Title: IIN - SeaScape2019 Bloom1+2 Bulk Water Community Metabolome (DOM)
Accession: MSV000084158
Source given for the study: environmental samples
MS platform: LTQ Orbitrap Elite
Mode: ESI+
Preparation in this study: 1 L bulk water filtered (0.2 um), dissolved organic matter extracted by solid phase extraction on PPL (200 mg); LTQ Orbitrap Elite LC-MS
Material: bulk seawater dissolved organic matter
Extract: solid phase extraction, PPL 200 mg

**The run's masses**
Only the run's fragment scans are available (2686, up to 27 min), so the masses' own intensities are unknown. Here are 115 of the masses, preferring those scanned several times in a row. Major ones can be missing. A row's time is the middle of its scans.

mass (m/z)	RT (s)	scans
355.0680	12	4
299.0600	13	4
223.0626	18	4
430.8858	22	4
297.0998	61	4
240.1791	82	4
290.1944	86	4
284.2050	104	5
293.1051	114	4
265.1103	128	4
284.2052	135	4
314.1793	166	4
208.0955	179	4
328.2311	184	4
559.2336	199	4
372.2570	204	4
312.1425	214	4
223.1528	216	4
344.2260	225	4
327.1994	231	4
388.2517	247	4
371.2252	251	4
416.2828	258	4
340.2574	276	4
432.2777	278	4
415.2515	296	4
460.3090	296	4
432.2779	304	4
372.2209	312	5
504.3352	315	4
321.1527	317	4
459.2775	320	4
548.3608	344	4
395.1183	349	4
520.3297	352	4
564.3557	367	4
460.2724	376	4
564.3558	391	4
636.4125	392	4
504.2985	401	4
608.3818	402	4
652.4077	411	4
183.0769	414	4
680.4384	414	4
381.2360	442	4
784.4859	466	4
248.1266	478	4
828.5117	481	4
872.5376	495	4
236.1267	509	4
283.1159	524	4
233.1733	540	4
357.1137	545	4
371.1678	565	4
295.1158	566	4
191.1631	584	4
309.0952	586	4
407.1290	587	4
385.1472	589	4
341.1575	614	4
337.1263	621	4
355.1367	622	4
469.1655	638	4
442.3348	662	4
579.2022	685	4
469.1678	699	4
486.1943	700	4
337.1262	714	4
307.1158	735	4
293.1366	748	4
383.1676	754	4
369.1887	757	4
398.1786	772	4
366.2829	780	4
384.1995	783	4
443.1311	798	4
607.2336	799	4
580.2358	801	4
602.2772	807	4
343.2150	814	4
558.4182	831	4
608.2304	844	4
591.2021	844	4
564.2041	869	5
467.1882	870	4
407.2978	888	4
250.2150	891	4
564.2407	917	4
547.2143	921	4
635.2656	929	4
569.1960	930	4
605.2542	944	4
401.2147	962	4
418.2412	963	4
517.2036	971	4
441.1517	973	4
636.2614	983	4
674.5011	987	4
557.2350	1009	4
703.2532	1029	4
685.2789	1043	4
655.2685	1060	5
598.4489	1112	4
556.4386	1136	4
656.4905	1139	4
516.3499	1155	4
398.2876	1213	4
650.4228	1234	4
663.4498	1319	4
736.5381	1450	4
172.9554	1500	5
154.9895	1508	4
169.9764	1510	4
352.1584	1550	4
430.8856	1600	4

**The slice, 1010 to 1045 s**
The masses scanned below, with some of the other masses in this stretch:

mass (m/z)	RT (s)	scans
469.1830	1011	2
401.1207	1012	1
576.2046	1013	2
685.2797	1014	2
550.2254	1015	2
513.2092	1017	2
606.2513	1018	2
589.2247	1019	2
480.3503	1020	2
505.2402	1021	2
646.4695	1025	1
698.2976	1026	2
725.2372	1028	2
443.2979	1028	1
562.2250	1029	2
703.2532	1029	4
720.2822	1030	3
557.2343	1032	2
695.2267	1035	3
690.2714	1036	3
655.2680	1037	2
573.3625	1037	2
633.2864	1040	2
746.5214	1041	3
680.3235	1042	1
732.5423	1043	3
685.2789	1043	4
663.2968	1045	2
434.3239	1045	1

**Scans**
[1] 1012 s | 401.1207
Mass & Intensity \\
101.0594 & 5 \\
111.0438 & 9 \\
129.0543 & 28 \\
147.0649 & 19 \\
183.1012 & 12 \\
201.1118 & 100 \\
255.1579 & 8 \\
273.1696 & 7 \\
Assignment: Ion formula probably C21H21O8+.

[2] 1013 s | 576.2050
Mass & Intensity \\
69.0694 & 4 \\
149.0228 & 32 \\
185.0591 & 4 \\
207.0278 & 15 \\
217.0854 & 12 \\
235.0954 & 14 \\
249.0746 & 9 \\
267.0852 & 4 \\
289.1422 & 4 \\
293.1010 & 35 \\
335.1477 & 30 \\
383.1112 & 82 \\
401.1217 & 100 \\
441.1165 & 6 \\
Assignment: Ion C28H34NO12+, likely [M+NH4]+ of C28H30O12; structure open.
Assigned peaks:
69.0694 C5H9+
149.0228 C8H5O3+
185.0591 C12H9O2+
207.0278 C10H7O5+
217.0854 C13H13O3+
235.0954 C13H15O4+
249.0746 C13H13O5+
267.0852 C13H15O6+
289.1422 C17H21O4+
293.1010 C15H17O6+
335.1477 C18H23O6+
383.1112 C21H19O7+
401.1217 C21H21O8+
441.1165 C23H21O9+

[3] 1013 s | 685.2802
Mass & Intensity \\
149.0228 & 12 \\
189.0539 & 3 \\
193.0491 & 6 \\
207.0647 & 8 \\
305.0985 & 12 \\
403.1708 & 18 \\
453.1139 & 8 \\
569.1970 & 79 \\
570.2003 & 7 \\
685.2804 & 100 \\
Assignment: Ion C34H46NaO13+, likely [M+Na]+ of C34H46O13; structure open.
Assigned peaks:
149.0228 C8H5O3+
189.0539 C11H9O3+
193.0491 C10H9O4+
207.0647 C11H11O4+
305.0985 C14H18NaO6+
403.1708 C20H28NaO7+
453.1139 C22H22NaO9+
569.1970 C28H34NaO11+
685.2804 C34H46NaO13+ precursor

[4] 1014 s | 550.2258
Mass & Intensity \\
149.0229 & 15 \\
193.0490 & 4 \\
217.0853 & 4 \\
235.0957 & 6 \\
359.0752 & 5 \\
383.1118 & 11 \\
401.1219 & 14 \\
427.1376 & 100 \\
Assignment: Ion C27H36NO11+, likely [M+NH4]+ of C27H32O11; structure open. Much of the strong signal is not assigned to this ion.

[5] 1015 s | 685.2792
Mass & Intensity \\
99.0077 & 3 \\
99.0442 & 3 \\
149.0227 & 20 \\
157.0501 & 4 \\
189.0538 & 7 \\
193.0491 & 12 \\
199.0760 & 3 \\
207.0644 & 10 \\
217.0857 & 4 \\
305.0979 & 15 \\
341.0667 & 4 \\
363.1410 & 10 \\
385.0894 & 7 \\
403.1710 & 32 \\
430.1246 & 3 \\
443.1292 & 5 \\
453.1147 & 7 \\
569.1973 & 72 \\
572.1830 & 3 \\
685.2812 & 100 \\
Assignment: Ion C34H46NaO13+, likely [M+Na]+ of C34H46O13; structure open.
Assigned peaks:
99.0077 C4H3O3+
99.0442 C5H7O2+
149.0227 C8H5O3+
189.0538 C11H9O3+
193.0491 C10H9O4+
207.0644 C11H11O4+
217.0857 C13H13O3+
305.0979 C14H18NaO6+
341.0667 C9H18NaO12+
363.1410 C17H24NaO7+
385.0894 C20H17O8+
403.1710 C20H28NaO7+
443.1292 C21H24NaO9+
453.1147 C22H22NaO9+
569.1973 C28H34NaO11+
685.2812 C34H46NaO13+ precursor

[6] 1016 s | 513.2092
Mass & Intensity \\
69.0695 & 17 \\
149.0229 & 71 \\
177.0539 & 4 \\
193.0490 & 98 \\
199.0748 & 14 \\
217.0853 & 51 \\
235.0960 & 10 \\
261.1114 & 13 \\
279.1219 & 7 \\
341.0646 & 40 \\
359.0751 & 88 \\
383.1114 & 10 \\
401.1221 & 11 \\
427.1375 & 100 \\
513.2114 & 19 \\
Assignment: Ion formula probably C28H33O9+.
Assigned peaks:
69.0695 C5H9+
149.0229 C8H5O3+
177.0539 C10H9O3+
193.0490 C10H9O4+
199.0748 C13H11O2+
217.0853 C13H13O3+
235.0960 C13H15O4+
261.1114 C15H17O4+
279.1219 C15H19O5+
341.0646 C18H13O7+
359.0751 C18H15O8+
383.1114 C21H19O7+
401.1221 C21H21O8+
427.1375 C23H23O8+
513.2114 C28H33O9+ precursor

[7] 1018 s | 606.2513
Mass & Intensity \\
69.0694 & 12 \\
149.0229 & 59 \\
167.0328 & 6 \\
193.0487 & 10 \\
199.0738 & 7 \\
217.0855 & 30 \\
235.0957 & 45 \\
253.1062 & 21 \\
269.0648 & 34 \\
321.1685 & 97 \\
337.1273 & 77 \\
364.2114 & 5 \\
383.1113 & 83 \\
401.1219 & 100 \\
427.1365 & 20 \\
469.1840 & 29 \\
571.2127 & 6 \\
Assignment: Ion C30H40NO12+, likely [M+NH4]+ of C30H36O12; structure open.
Assigned peaks:
69.0694 C5H9+
149.0229 C8H5O3+
167.0328 C8H7O4+
193.0487 C10H9O4+
199.0738 C13H11O2+
217.0855 C13H13O3+
235.0957 C13H15O4+
253.1062 C13H17O5+
269.0648 C12H13O7+
321.1685 C18H25O5+
337.1273 C17H21O7+
364.2114 C20H30NO5+
383.1113 C21H19O7+
401.1219 C21H21O8+
427.1365 C23H23O8+
469.1840 C26H29O8+

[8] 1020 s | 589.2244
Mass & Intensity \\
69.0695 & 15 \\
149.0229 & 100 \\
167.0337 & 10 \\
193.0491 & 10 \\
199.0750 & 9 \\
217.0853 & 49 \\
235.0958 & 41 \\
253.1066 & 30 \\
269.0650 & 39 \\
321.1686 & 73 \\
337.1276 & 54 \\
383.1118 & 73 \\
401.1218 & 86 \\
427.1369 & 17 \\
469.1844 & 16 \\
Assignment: Comes out with scan 7, and the two masses fit one molecule, C30H36O12, as [M+NH4]+ there and [M+H]+ here. So this ion is probably C30H37O12+.
Assigned peaks:
69.0695 C5H9+
149.0229 C8H5O3+
167.0337 C8H7O4+
193.0491 C10H9O4+
199.0750 C13H11O2+
217.0853 C13H13O3+
235.0958 C13H15O4+
253.1066 C13H17O5+
269.0650 C12H13O7+
321.1686 C18H25O5+
337.1276 C17H21O7+
383.1118 C21H19O7+
401.1218 C21H21O8+
427.1369 C23H23O8+
469.1844 C26H29O8+

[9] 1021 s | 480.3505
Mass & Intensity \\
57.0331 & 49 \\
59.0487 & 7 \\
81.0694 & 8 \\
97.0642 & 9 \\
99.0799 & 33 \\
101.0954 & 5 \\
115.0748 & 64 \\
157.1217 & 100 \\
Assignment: Ion C24H50NO8+, likely [M+NH4]+ of C24H46O8; structure open.
Assigned peaks:
57.0331 C3H5O+
59.0487 C3H7O+
81.0694 C6H9+
97.0642 C6H9O+
99.0799 C6H11O+
101.0954 C6H13O+
115.0748 C6H11O2+
157.1217 C9H17O2+

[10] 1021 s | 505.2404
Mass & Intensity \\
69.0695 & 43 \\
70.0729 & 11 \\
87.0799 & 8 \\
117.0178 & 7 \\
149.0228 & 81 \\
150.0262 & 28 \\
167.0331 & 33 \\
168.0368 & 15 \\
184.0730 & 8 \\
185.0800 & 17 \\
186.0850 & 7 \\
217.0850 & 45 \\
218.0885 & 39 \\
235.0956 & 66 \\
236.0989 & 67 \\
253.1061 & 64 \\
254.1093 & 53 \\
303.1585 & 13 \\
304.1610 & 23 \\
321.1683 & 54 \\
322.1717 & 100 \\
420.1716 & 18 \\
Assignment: Ion formula probably C27H37O9+.
Assigned peaks:
69.0695 C5H9+
87.0799 C5H11O+
117.0178 C4H5O4+
149.0228 C8H5O3+
167.0331 C8H7O4+
185.0800 C9H13O4+
217.0850 C13H13O3+
235.0956 C13H15O4+
253.1061 C13H17O5+
303.1585 C18H23O4+
321.1683 C18H25O5+

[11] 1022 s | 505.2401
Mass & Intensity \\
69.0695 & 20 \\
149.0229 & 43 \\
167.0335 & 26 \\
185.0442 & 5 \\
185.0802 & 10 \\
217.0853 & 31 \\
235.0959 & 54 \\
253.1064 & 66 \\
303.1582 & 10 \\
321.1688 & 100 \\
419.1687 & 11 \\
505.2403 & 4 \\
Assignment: Ion formula probably C27H37O9+.
Assigned peaks:
69.0695 C5H9+
149.0229 C8H5O3+
167.0335 C8H7O4+
185.0442 C8H9O5+
185.0802 C9H13O4+
217.0853 C13H13O3+
235.0959 C13H15O4+
253.1064 C13H17O5+
303.1582 C18H23O4+
321.1688 C18H25O5+
419.1687 C22H27O8+
505.2403 C27H37O9+ precursor

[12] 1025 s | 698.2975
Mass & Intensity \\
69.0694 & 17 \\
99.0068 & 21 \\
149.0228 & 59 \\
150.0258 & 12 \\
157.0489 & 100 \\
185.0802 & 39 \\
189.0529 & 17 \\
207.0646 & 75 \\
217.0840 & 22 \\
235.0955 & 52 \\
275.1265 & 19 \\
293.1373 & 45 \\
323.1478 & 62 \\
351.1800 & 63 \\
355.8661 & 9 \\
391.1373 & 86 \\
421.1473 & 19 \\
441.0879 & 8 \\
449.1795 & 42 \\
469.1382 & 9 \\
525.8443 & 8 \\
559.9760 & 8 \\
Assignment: Ion C33H48NO15+, likely [M+NH4]+ of C33H44O15; structure open.
Assigned peaks:
69.0694 C5H9+
99.0068 C4H3O3+
149.0228 C8H5O3+
157.0489 C7H9O4+
185.0802 C9H13O4+
207.0646 C11H11O4+
235.0955 C13H15O4+
275.1265 C16H19O4+
293.1373 C16H21O5+
323.1478 C17H23O6+
391.1373 C20H23O8+
421.1473 C21H25O9+
449.1795 C23H29O9+

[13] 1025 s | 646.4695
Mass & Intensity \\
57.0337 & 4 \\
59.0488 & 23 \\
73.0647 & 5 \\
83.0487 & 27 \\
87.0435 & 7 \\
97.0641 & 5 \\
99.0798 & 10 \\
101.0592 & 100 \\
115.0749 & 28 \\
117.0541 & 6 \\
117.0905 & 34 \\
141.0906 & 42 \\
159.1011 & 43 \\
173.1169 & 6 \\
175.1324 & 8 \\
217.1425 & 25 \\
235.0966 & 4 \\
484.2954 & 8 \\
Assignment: Ion formula probably C31H68NO12+.
Assigned peaks:
57.0337 C3H5O+
59.0488 C3H7O+
73.0647 C4H9O+
83.0487 C5H7O+
87.0435 C4H7O2+
97.0641 C6H9O+
99.0798 C6H11O+
101.0592 C5H9O2+
115.0749 C6H11O2+
117.0541 C5H9O3+
117.0905 C6H13O2+
141.0906 C8H13O2+
159.1011 C8H15O3+
173.1169 C9H17O3+
175.1324 C9H19O3+
217.1425 C11H21O4+
235.0966 C13H15O4+

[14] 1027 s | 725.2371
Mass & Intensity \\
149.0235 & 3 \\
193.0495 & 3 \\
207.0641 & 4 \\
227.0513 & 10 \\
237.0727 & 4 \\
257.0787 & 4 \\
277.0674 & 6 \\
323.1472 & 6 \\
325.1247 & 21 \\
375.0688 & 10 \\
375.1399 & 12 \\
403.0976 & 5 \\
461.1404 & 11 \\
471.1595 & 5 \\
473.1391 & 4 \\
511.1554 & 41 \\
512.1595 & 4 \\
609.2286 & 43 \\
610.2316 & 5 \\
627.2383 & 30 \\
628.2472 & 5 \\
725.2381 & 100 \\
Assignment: Comes out with scan 12, and the two masses fit one molecule, C33H44O15, as [M+NH4]+ there and [M+2Na-H]+ here. Going by this scan only: Ion C35H42NaO15+, likely [M+Na]+ of C35H42O15; structure open.
Assigned peaks:
149.0235 C8H5O3+
193.0495 C10H9O4+
207.0641 C11H11O4+
227.0513 C8H12NaO6+
237.0727 C10H14NaO5+
277.0674 C12H14NaO6+
323.1472 C17H23O6+
325.1247 C14H22NaO7+
375.0688 C18H15O9+
375.1399 C18H24NaO7+
403.0976 C18H20NaO9+
461.1404 C21H26NaO10+
471.1595 C23H28NaO9+
473.1391 C22H26NaO10+
511.1554 C25H28NaO10+
609.2286 C31H38NaO11+
627.2383 C31H40NaO12+
725.2381 C35H42NaO15+ precursor

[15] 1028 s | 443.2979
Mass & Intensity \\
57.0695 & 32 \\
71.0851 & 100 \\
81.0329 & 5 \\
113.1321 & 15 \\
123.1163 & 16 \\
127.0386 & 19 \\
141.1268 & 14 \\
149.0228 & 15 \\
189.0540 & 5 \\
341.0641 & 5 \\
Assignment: Ion formula probably C24H43O7+.
Assigned peaks:
57.0695 C4H9+
71.0851 C5H11+
81.0329 C5H5O+
113.1321 C8H17+
123.1163 C9H15+
127.0386 C6H7O3+
141.1268 C9H17O+
149.0228 C8H5O3+
189.0540 C11H9O3+

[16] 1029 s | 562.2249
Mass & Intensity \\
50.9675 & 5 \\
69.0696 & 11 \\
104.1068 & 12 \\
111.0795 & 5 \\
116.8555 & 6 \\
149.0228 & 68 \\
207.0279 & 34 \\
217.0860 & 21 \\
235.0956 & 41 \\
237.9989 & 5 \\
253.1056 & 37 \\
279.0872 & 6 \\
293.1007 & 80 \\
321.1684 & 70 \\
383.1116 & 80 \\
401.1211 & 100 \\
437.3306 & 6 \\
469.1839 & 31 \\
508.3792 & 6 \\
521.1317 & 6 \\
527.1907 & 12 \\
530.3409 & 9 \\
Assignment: Ion C28H36NO11+, likely [M+NH4]+ of C28H32O11; structure open.
Assigned peaks:
69.0696 C5H9+
111.0795 C7H11O+
149.0228 C8H5O3+
207.0279 C10H7O5+
217.0860 C13H13O3+
235.0956 C13H15O4+
253.1056 C13H17O5+
293.1007 C15H17O6+
321.1684 C18H25O5+
383.1116 C21H19O7+
401.1211 C21H21O8+
469.1839 C26H29O8+
527.1907 C28H31O10+

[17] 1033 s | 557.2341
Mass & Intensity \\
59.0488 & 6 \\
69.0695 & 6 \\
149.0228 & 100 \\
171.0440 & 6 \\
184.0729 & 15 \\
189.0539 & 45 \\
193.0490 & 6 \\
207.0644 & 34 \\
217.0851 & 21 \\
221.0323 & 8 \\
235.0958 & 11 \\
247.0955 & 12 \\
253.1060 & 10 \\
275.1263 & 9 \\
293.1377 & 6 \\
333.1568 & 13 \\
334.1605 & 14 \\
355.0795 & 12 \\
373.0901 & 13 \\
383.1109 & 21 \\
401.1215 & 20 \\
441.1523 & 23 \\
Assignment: Ion formula probably C30H37O10+.
Assigned peaks:
59.0488 C3H7O+
69.0695 C5H9+
149.0228 C8H5O3+
171.0440 C11H7O2+
189.0539 C11H9O3+
193.0490 C10H9O4+
207.0644 C11H11O4+
217.0851 C13H13O3+
235.0958 C13H15O4+
247.0955 C14H15O4+
253.1060 C13H17O5+
275.1263 C16H19O4+
293.1377 C16H21O5+
355.0795 C19H15O7+
373.0901 C19H17O8+
383.1109 C21H19O7+
401.1215 C21H21O8+
441.1523 C24H25O8+

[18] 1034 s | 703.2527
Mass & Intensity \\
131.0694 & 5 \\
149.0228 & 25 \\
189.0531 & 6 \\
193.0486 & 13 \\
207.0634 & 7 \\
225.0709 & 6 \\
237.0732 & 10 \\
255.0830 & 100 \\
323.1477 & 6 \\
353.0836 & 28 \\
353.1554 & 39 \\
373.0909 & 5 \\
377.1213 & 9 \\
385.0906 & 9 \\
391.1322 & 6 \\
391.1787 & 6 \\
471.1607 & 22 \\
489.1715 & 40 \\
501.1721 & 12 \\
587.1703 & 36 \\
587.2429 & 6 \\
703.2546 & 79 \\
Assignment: Comes out with scan 12, and the two masses fit one molecule, C33H44O15, as [M+NH4]+ there and [M+Na]+ here. That would make the ion C33H44NaO15+.
Assigned peaks:
131.0694 C6H11O3+
149.0228 C8H5O3+
189.0531 C11H9O3+
193.0486 C10H9O4+
207.0634 C11H11O4+
237.0732 C10H14NaO5+
255.0830 C10H16NaO6+
323.1477 C17H23O6+
353.0836 C14H18NaO9+
353.1554 C16H26NaO7+
373.0909 C19H17O8+
377.1213 C19H21O8+
385.0906 C20H17O8+
391.1787 C14H31O12+
471.1607 C23H28NaO9+
489.1715 C23H30NaO10+
587.1703 C27H32NaO13+
587.2429 C29H40NaO11+
703.2546 C33H44NaO15+ precursor

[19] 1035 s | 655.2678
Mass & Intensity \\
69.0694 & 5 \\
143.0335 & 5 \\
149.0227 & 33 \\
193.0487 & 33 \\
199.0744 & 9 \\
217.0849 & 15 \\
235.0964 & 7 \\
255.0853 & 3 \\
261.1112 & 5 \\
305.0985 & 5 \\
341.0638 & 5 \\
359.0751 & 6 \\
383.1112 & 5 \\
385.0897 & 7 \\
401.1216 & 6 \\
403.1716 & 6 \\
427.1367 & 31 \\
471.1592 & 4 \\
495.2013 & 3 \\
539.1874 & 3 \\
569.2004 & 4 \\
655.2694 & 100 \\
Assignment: Ion formula probably C33H44NaO12+. A better scan would help confirm this.
Assigned peaks:
69.0694 C5H9+
143.0335 C6H7O4+
149.0227 C8H5O3+
193.0487 C10H9O4+
199.0744 C13H11O2+
217.0849 C13H13O3+
235.0964 C13H15O4+
255.0853 C12H15O6+
261.1112 C15H17O4+
305.0985 C14H18NaO6+
341.0638 C18H13O7+
359.0751 C18H15O8+
383.1112 C21H19O7+
385.0897 C20H17O8+
401.1216 C21H21O8+
403.1716 C20H28NaO7+
427.1367 C23H23O8+
539.1874 C27H32NaO10+
655.2694 C33H44NaO12+ precursor

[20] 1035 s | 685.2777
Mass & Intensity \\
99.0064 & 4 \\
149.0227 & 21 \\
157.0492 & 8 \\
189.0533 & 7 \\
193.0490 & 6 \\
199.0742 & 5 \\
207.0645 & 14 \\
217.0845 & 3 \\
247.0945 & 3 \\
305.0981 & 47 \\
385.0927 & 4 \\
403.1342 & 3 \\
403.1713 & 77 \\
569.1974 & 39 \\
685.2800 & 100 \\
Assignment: Ion C34H46NaO13+, likely [M+Na]+ of C34H46O13; structure open.
Assigned peaks:
99.0064 C4H3O3+
149.0227 C8H5O3+
157.0492 C7H9O4+
189.0533 C11H9O3+
193.0490 C10H9O4+
199.0742 C13H11O2+
207.0645 C11H11O4+
217.0845 C13H13O3+
305.0981 C14H18NaO6+
403.1342 C19H24NaO8+
403.1713 C20H28NaO7+
569.1974 C28H34NaO11+
685.2800 C34H46NaO13+ precursor

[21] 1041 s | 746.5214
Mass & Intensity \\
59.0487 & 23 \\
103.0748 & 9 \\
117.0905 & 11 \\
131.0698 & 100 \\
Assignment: Ion C36H76NO14+, likely [M+NH4]+ of C36H72O14; structure open.
Assigned peaks:
59.0487 C3H7O+
103.0748 C5H11O2+
117.0905 C6H13O2+
131.0698 C6H11O3+
Ranked candidates for C36H72O14 [M+NH4]+:
CC(O)COC(C)COC(C)COC(C)COC(C)COC(C)COC(C)COC(C)COC(C)COC(C)COC(C)COCCC(=O)O 0.16
not listed 0.84

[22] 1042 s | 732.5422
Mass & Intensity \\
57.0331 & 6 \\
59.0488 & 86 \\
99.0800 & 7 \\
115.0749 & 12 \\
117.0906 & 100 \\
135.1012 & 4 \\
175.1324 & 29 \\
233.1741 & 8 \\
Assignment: Best structure, with high confidence: PPG (12), CC(O)COC(C)COC(C)COC(C)COC(C)COC(C)COC(C)COC(C)COC(C)COC(C)COC(C)COC(C)CO (C36H74O13, [M+NH4]+). Class: Organooxygen compounds.
Assigned peaks:
57.0331 C3H5O+
59.0488 C3H7O+
99.0800 C6H11O+
115.0749 C6H11O2+
117.0906 C6H13O2+
135.1012 C6H15O3+
175.1324 C9H19O3+
233.1741 C12H25O4+
Ranked candidates for C36H74O13 [M+NH4]+:
PPG (12), CC(O)COC(C)COC(C)COC(C)COC(C)COC(C)COC(C)COC(C)COC(C)COC(C)COC(C)COC(C)CO 0.94
not listed 0.06

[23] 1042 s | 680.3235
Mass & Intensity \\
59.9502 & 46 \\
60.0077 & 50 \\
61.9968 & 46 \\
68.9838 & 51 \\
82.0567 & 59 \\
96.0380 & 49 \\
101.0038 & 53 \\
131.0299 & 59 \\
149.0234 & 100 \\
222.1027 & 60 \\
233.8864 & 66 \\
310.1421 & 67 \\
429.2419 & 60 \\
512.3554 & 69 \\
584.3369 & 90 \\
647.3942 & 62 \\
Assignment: Comes out with scan 20, and together they fit one molecule, C34H46O13, as [M+Na]+ there and [M+NH4]+ here. So this ion is probably C34H50NO13+.

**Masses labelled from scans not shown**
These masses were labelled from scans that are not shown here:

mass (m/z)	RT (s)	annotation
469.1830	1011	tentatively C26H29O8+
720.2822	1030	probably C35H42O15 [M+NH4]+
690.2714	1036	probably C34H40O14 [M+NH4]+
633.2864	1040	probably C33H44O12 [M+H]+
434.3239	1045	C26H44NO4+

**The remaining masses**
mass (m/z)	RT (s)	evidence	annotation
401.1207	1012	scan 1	tentatively C21H21O8+
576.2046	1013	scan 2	probably C28H30O12 [M+NH4]+
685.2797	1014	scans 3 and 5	probably C34H46O13 [M+Na]+
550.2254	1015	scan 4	probably C27H32O11 [M+NH4]+ (the spectrum may be mixed)
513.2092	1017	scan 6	tentatively C28H33O9+
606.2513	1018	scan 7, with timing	probably [M+NH4]+ of the molecule that gives 589.2247 (C30H36O12)
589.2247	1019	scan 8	probably C30H36O12 [M+H]+
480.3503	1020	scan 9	probably C24H46O8 [M+NH4]+
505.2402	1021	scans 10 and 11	tentatively C27H37O9+
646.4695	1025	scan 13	tentatively C31H68NO12+
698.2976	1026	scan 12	probably C33H44O15 [M+NH4]+
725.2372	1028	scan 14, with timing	probably C35H42O15 [M+Na]+, though it may just be [M+2Na-H]+ of the molecule that gives 698.2976 (C33H44O15)
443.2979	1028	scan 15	tentatively C24H43O7+
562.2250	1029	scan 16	probably C28H32O11 [M+NH4]+
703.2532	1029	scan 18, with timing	probably [M+Na]+ of the molecule that gives 698.2976 (C33H44O15)
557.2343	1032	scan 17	tentatively C30H37O10+
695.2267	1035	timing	probably [M+Na]+ of the molecule that gives 690.2714 (C34H40O14)
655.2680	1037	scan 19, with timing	probably [M+Na]+ of the molecule that gives 633.2864 (C33H44O12)
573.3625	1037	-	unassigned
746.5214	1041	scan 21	probably C36H72O14 [M+NH4]+
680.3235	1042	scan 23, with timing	probably [M+NH4]+ of the molecule that gives 685.2789 (C34H46O13)
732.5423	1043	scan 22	PPG (12), C36H74O13 [M+NH4]+, usually a lab contaminant
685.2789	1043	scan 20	probably C34H46O13 [M+Na]+
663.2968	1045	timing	probably [M+H]+ of the molecule that gives 685.2789 (C34H46O13)

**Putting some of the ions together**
- At 1019 s, 2 masses probably come from one molecule, C30H36O12: 589.2247 [M+H]+ and 606.2513 [M+NH4]+.
- At 1026 s, 2 masses probably come from one molecule, C33H44O15: 698.2976 [M+NH4]+ and 703.2532 [M+Na]+.
- At 1036 s, 2 masses probably come from one molecule, C34H40O14: 690.2714 [M+NH4]+ and 695.2267 [M+Na]+.
- At 1040 s, 2 masses probably come from one molecule, C33H44O12: 633.2864 [M+H]+ and 655.2680 [M+Na]+.
- At 1043 s, 3 masses probably come from one molecule, C34H46O13: 685.2789 [M+Na]+, 663.2968 [M+H]+ and 680.3235 [M+NH4]+.